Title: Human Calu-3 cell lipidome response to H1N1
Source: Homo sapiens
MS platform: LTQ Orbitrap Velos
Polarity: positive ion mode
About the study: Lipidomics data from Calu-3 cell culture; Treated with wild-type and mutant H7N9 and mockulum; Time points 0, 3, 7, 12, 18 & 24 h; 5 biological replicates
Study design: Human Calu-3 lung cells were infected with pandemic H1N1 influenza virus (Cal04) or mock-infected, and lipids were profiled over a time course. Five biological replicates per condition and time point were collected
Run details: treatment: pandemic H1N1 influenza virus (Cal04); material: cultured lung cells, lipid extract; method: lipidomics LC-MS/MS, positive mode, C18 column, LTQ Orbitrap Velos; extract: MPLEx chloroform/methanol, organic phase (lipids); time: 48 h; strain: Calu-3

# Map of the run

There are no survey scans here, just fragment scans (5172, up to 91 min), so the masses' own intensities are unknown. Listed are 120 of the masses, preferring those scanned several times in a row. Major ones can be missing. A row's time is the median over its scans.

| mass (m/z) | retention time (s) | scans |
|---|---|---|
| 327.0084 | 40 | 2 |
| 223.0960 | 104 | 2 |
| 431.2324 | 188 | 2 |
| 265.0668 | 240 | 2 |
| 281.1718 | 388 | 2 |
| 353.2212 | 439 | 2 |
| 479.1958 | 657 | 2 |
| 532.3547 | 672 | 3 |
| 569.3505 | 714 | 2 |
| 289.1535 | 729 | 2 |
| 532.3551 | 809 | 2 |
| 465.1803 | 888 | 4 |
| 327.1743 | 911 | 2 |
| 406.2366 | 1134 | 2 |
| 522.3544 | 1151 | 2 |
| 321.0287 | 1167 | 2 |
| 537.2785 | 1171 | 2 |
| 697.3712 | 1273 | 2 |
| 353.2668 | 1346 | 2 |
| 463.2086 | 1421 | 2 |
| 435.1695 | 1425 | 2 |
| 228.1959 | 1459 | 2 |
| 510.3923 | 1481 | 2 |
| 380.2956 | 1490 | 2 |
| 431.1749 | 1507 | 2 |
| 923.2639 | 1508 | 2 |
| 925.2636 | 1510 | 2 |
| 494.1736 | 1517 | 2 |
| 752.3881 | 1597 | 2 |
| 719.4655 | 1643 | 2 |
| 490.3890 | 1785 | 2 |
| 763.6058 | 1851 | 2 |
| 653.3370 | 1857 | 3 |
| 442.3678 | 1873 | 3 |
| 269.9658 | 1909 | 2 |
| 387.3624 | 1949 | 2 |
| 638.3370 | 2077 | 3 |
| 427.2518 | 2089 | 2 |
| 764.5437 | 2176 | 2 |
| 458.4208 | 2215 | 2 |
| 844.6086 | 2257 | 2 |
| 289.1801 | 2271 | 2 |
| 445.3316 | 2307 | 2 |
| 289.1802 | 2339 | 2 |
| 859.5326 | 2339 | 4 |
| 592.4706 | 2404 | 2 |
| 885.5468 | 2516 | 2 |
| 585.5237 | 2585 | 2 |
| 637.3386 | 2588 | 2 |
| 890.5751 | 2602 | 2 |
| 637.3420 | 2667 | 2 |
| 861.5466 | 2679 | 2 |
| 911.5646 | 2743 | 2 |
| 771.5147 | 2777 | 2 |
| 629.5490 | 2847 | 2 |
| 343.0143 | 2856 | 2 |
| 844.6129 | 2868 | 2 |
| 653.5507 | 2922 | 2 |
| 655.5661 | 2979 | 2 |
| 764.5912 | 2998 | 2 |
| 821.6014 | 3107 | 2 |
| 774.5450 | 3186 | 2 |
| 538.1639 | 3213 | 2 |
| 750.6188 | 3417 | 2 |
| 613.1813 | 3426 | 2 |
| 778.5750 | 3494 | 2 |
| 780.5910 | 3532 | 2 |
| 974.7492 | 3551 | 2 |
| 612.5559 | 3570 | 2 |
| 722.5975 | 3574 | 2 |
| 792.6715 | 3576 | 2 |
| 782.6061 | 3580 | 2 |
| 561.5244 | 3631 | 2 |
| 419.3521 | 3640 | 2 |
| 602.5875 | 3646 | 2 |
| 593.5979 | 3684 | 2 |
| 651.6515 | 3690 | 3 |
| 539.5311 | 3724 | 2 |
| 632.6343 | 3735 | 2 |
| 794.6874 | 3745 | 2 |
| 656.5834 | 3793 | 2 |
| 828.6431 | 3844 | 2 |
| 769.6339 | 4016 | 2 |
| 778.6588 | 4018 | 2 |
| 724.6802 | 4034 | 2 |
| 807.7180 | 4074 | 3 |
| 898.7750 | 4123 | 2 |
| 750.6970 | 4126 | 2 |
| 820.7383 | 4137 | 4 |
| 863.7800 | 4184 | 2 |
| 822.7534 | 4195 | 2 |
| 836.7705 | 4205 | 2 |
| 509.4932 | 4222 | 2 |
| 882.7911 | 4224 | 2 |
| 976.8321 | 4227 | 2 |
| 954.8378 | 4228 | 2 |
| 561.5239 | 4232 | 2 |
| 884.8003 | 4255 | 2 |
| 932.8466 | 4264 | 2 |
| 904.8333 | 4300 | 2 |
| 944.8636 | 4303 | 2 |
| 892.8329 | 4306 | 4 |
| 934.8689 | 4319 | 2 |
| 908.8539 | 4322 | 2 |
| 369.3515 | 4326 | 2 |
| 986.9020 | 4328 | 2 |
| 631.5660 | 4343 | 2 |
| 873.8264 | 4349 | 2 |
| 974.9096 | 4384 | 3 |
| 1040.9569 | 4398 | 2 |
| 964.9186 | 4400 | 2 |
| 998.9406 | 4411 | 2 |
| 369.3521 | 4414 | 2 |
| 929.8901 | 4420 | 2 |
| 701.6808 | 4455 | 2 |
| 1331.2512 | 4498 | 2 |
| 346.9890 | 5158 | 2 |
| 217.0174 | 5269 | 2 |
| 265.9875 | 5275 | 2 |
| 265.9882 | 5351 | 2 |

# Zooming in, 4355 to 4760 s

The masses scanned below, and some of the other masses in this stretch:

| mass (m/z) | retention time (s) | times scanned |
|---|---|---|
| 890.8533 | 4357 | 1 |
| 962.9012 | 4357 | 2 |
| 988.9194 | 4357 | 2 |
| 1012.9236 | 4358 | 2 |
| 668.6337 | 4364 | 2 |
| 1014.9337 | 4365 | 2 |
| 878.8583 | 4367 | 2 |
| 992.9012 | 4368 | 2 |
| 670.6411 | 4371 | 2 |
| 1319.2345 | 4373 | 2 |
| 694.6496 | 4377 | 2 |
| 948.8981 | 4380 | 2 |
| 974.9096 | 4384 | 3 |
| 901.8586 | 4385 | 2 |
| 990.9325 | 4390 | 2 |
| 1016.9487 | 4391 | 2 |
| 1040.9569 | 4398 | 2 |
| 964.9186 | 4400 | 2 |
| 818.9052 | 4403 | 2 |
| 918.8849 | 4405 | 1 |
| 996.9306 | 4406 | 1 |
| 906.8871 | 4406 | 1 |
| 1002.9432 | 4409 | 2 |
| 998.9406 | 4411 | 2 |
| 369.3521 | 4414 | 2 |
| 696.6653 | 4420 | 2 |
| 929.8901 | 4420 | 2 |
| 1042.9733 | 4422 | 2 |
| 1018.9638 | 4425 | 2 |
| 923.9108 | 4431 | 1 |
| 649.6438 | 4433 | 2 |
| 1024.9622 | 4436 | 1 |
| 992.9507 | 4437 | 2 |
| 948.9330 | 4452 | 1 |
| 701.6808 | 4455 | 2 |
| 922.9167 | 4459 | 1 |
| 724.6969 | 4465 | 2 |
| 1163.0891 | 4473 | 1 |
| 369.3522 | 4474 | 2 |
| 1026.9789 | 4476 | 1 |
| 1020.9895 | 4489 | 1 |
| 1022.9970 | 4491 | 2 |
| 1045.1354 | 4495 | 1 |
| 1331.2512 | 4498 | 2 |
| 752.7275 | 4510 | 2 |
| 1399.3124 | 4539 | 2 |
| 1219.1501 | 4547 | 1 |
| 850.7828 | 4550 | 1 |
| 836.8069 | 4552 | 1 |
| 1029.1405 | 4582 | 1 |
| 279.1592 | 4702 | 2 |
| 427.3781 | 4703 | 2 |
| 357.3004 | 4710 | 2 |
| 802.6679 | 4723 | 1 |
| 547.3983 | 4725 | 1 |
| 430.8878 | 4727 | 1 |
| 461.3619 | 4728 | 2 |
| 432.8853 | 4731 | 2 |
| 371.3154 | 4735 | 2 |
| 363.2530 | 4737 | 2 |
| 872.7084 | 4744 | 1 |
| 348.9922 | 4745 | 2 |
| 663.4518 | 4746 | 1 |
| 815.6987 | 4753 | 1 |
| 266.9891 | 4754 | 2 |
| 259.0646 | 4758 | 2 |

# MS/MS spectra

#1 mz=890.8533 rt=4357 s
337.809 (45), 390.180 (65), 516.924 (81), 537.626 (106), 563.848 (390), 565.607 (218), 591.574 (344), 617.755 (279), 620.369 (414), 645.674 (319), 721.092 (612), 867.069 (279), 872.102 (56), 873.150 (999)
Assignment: Best ion formula, uncertain: C57H112NO5+. Some main peaks are unassigned, so the spectrum may be mixed.

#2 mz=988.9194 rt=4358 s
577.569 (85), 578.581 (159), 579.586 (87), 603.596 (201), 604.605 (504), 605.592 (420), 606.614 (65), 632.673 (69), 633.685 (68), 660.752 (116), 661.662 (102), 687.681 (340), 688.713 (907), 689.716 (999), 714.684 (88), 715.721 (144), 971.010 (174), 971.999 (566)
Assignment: Best ion formula, uncertain: C63H120NO6+. What was isolated is the M+2 isotope of that ion.

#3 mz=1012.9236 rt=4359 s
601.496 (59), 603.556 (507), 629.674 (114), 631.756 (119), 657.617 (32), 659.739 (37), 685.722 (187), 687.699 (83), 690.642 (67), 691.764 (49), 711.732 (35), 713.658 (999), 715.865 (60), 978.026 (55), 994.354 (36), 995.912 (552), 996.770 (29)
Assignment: Best ion formula, uncertain: C65H122NO6+.

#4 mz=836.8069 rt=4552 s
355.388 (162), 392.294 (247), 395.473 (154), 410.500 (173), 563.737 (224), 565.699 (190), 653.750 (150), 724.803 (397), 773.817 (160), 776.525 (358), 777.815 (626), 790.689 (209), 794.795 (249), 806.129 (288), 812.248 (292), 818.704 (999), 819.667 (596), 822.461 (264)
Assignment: Best ion formula, uncertain: C53H106NO5+.

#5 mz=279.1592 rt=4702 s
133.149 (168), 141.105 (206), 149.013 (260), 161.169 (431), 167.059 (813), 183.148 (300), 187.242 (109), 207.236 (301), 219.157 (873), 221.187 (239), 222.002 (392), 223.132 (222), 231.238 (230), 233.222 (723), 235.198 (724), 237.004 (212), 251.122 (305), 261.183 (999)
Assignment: Ion formula C16H23O4+; adduct and structure open. This scan alone may not settle the call.

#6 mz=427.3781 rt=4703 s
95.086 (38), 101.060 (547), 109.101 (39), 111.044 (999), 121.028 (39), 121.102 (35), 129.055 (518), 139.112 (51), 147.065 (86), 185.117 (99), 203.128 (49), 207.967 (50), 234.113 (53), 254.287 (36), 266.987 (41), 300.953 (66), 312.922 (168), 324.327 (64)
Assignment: C26H51O4+; most likely C26H50O4 as [M+H]+. No structure assigned. Confidence 0.96. Class: Fatty Acyls.
Chance of each structure for C26H50O4 [M+H]+: 0.21 bis(8-methylnonyl) hexanedioate, CC(C)CCCCCCCOC(=O)CCCCC(=O)OCCCCCCCC(C)C | 0.08 didecyl hexanedioate, CCCCCCCCCCOC(=O)CCCCC(=O)OCCCCCCCCCC | 0.03 bis(5-methyl-2-propan-2-ylhexyl) hexanedioate, CC(C)CCC(COC(=O)CCCCC(=O)OCC(CCC(C)C)C(C)C)C(C)C | 0.68 not listed
Annotated peaks: m/z 203.128 C10H19O4+ | m/z 185.117 C10H17O3+ | m/z 147.065 C6H11O4+ | m/z 139.112 C9H15O+ | m/z 129.055 C6H9O3+ | m/z 111.044 C6H7O2+ | m/z 101.060 C5H9O2+

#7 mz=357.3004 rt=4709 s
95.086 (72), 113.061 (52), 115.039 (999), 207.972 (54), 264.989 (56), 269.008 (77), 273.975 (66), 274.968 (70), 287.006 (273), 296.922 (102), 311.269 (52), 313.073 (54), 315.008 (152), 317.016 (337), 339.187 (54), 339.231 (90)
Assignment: C21H41O4+; most likely C21H40O4 as [M+H]+. No structure assigned. Confidence 0.79. Class: Fatty Acyls.
Chance of each structure for C21H40O4 [M+H]+: 0.13 5-hexadecoxy-5-oxopentanoic acid, CCCCCCCCCCCCCCCCOC(=O)CCCC(=O)O | 0.07 bis(2-ethylhexyl) pentanedioate, CCCCC(CC)COC(=O)CCCC(=O)OCC(CC)CCCC | 0.80 not listed
Annotated peaks: m/z 115.039 C5H7O3+ | m/z 113.061 C6H9O2+ | m/z 95.086 C7H11+

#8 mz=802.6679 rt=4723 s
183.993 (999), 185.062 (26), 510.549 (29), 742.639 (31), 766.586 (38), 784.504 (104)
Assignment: Best ion formula, uncertain: C46H93NO7P+. This scan alone may not settle the call. Confidence 0.74.
Annotated peaks: m/z 183.993 C7H5O4P+•

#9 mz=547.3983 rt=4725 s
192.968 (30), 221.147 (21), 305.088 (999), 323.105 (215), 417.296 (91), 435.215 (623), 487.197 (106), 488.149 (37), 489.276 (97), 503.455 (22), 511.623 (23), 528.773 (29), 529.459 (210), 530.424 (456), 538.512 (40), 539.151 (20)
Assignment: Best ion formula, uncertain: C33H55O6+. This scan alone may not settle the call. Some main peaks are unassigned, so the spectrum may be mixed.

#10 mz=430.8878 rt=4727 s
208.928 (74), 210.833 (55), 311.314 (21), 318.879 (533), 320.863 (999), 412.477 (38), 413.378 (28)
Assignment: Reads as inorganic or metal-containing ion. This scan alone may not settle the call. Confidence 0.78.

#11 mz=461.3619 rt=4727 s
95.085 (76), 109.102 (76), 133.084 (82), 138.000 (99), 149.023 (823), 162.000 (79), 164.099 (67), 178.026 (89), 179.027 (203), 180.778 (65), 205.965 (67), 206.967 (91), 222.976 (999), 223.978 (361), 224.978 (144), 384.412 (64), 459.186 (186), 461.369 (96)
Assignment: Best ion formula, uncertain: C29H49O4+. This scan alone may not settle the call.

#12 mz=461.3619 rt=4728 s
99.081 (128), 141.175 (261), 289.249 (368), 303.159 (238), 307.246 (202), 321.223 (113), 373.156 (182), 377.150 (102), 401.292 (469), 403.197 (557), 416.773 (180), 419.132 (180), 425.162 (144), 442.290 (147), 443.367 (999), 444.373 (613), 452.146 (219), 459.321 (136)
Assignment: Best ion formula, uncertain: C29H49O4+. This scan alone may not settle the call. Some main peaks are unassigned, so the spectrum may be mixed.

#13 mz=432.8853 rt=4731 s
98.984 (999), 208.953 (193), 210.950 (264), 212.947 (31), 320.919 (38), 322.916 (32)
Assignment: Reads as inorganic or metal-containing ion. Confidence 0.80.

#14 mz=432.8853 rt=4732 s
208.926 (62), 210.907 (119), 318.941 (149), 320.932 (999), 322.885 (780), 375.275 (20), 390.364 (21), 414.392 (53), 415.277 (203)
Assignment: Reads as inorganic or metal-containing ion. This scan alone may not settle the call. Confidence 0.78.

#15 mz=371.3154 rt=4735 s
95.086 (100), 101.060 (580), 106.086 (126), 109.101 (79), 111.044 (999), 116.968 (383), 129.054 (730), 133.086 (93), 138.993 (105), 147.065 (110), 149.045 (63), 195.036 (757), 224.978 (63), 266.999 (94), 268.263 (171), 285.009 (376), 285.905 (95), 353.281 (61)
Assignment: [M+H]+ of C22H42O4; a weak lead is Di(2-ethylhexyl) adipate, CCCCC(CC)COC(=O)CCCCC(=O)OCC(CC)CCCC or something close to it. Confidence 0.67. Class: Fatty Acyls.
Chance of each structure for C22H42O4 [M+H]+: 0.37 Di(2-ethylhexyl) adipate, CCCCC(CC)COC(=O)CCCCC(=O)OCC(CC)CCCC | 0.05 Dioctyl adipate, CCCCCCCCOC(=O)CCCCC(=O)OCCCCCCCC | 0.58 not listed
Annotated peaks: m/z 147.065 C6H11O4+ | m/z 129.054 C6H9O3+ | m/z 111.044 C6H7O2+ | m/z 109.101 C8H13+ | m/z 101.060 C5H9O2+ | m/z 95.086 C7H11+

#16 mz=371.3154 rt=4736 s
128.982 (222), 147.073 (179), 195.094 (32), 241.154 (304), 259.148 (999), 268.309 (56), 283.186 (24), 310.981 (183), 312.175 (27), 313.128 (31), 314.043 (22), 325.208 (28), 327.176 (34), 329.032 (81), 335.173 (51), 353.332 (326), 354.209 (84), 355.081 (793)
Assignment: Ion formula C22H43O4+; adduct and structure open. This scan alone may not settle the call. Some main peaks are unassigned, so the spectrum may be mixed.

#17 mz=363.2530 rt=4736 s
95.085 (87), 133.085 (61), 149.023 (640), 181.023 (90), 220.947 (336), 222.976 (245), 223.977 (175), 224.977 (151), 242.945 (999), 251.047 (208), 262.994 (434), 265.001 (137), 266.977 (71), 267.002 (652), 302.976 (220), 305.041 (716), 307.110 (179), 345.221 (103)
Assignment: Best ion formula, uncertain: C22H35O4+. Some main peaks are unassigned, so the spectrum may be mixed.

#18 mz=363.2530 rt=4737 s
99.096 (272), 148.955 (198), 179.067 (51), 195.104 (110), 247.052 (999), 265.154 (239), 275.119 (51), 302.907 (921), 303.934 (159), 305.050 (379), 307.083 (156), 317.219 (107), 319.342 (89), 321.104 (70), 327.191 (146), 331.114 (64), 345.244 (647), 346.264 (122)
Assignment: Best ion formula, uncertain: C22H35O4+. Some main peaks are unassigned, so the spectrum may be mixed.

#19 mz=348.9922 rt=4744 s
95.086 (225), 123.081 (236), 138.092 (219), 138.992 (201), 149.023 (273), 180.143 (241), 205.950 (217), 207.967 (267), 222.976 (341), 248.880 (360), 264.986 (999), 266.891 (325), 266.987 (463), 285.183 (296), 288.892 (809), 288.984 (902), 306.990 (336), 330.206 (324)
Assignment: Reads as inorganic or metal-containing ion. This scan alone may not settle the call. Confidence 0.78.

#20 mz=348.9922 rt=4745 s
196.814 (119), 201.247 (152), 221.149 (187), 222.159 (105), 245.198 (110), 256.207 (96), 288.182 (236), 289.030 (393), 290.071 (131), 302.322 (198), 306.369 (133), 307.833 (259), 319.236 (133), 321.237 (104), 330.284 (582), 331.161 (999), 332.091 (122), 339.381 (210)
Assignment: Reads as inorganic or metal-containing ion. This scan alone may not settle the call. Confidence 0.78.

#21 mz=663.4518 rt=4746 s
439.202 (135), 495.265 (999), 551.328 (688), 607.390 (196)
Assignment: [M+H]+ of C42H63O4P, probably Tris(2,4-di-tert-butylphenyl)phosphate, CC(C)(C)c1ccc(OP(=O)(Oc2ccc(C(C)(C)C)cc2C(C)(C)C)Oc2ccc(C(C)(C)C)cc2C(C)(C)C)c(C(C)(C)C)c1. Confidence 0.80. Class: Organic phosphoric acids and derivatives.
Chance of each structure for C42H63O4P [M+H]+: 0.80 Tris(2,4-di-tert-butylphenyl)phosphate, CC(C)(C)c1ccc(OP(=O)(Oc2ccc(C(C)(C)C)cc2C(C)(C)C)Oc2ccc(C(C)(C)C)cc2C(C)(C)C)c(C(C)(C)C)c1 | 0.04 tris(3,5-ditert-butylphenyl) phosphate, CC(C)(C)c1cc(OP(=O)(Oc2cc(C(C)(C)C)cc(C(C)(C)C)c2)Oc2cc(C(C)(C)C)cc(C(C)(C)C)c2)cc(C(C)(C)C)c1 | 0.16 not listed
Annotated peaks: m/z 607.390 C38H56O4P+ loss of C4H8 | m/z 551.328 C34H48O4P+ | m/z 495.265 C30H40O4P+ | m/z 439.202 C26H32O4P+

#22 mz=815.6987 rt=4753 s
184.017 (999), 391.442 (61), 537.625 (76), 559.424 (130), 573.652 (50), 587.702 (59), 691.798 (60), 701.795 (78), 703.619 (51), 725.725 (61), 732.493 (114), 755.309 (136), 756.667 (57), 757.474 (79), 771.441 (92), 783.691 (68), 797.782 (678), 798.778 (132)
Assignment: Best ion formula, uncertain: C47H96N2O6P+. This scan alone may not settle the call.

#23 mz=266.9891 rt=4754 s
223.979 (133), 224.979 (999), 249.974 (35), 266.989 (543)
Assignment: Reads as inorganic or metal-containing ion. Confidence 0.80.

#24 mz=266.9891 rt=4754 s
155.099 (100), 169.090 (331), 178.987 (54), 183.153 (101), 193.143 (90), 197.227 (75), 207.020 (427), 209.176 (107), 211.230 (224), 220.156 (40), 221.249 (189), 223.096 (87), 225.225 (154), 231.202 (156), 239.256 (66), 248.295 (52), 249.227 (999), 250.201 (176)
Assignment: Reads as inorganic or metal-containing ion. This scan alone may not settle the call. Confidence 0.78.

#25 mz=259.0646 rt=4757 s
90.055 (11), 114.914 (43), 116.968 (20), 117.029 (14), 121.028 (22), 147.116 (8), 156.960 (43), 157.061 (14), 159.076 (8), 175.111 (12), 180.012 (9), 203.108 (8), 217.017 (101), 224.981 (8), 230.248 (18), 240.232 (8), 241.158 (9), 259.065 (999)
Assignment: Mass differences fit C3H6 to 217.017.

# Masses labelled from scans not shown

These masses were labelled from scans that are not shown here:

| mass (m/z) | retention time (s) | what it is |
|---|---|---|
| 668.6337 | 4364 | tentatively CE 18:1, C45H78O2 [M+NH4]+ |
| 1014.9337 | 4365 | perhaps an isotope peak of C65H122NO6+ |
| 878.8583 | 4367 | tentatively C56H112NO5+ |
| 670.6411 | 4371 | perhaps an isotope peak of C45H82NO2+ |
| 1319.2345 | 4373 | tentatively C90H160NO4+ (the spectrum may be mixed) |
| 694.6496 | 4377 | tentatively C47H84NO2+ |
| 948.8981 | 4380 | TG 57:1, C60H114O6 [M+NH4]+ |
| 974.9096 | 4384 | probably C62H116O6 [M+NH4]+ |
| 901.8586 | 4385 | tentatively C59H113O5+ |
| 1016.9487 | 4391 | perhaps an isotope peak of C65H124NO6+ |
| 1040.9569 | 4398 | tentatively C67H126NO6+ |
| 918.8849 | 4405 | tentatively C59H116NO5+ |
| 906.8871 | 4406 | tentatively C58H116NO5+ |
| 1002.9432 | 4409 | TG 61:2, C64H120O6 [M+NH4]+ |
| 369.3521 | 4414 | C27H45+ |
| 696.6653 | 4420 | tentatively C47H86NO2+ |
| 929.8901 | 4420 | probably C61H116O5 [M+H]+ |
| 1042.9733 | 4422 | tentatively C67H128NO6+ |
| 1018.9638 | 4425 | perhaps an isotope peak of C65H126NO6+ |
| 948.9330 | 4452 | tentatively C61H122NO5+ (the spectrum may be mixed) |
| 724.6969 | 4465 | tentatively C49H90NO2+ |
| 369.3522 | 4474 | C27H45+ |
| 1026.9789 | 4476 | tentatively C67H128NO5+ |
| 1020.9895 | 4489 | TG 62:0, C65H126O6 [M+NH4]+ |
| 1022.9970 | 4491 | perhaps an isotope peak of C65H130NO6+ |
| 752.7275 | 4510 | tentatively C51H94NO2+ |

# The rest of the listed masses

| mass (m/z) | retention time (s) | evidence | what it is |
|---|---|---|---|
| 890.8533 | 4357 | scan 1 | tentatively C57H112NO5+ (the spectrum may be mixed) |
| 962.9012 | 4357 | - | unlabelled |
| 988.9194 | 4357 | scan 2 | perhaps an isotope peak of C63H120NO6+ |
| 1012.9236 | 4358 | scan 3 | tentatively C65H122NO6+ |
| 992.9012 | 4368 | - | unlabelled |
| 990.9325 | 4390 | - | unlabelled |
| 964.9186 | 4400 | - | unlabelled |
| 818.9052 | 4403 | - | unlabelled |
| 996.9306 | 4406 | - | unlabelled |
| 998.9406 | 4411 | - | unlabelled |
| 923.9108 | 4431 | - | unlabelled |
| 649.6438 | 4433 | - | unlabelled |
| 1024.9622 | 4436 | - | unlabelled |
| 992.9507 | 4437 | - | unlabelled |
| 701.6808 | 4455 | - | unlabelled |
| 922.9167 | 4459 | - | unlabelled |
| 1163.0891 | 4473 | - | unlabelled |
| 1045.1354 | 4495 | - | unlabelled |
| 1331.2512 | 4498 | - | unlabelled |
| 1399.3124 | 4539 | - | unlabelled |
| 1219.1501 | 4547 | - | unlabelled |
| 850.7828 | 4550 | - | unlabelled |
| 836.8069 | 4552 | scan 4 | tentatively C53H106NO5+ |
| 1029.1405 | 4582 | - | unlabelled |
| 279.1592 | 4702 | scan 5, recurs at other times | probably C16H23O4+ (perhaps background, or a peak's tail) |
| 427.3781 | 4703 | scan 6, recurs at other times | probably C26H50O4 [M+H]+ (perhaps background, or a peak's tail) |
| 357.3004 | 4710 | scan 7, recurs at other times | probably C21H40O4 [M+H]+ (perhaps background, or a peak's tail) |
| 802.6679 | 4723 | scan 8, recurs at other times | tentatively C46H93NO7P+ (perhaps background, or a peak's tail) |
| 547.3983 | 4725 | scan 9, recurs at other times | tentatively C33H55O6+ (the spectrum may be mixed) (perhaps background, or a peak's tail) |
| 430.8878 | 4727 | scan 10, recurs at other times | probably an inorganic or metal-containing ion (perhaps background, or a peak's tail) |
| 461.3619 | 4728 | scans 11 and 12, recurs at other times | tentatively C29H49O4+ (perhaps background, or a peak's tail) |
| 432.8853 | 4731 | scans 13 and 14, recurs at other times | probably an inorganic or metal-containing ion (perhaps background, or a peak's tail) |
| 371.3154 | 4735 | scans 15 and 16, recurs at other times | tentatively Di(2-ethylhexyl) adipate or an isomer, C22H42O4 [M+H]+, usually a lab contaminant (perhaps background, or a peak's tail) |
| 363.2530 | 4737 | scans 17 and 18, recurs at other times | tentatively C22H35O4+ (the spectrum may be mixed) (perhaps background, or a peak's tail) |
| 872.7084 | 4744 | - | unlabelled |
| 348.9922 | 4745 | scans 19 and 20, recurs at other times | probably an inorganic or metal-containing ion (perhaps background, or a peak's tail) |
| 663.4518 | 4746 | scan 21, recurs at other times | likely Tris(2,4-di-tert-butylphenyl)phosphate, C42H63O4P [M+H]+, usually a lab contaminant (perhaps background, or a peak's tail) |
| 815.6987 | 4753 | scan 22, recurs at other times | tentatively C47H96N2O6P+ (perhaps background, or a peak's tail) |
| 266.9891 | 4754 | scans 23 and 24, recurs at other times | probably an inorganic or metal-containing ion (perhaps background, or a peak's tail) |
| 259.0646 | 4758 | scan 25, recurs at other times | unlabelled (perhaps background, or a peak's tail) |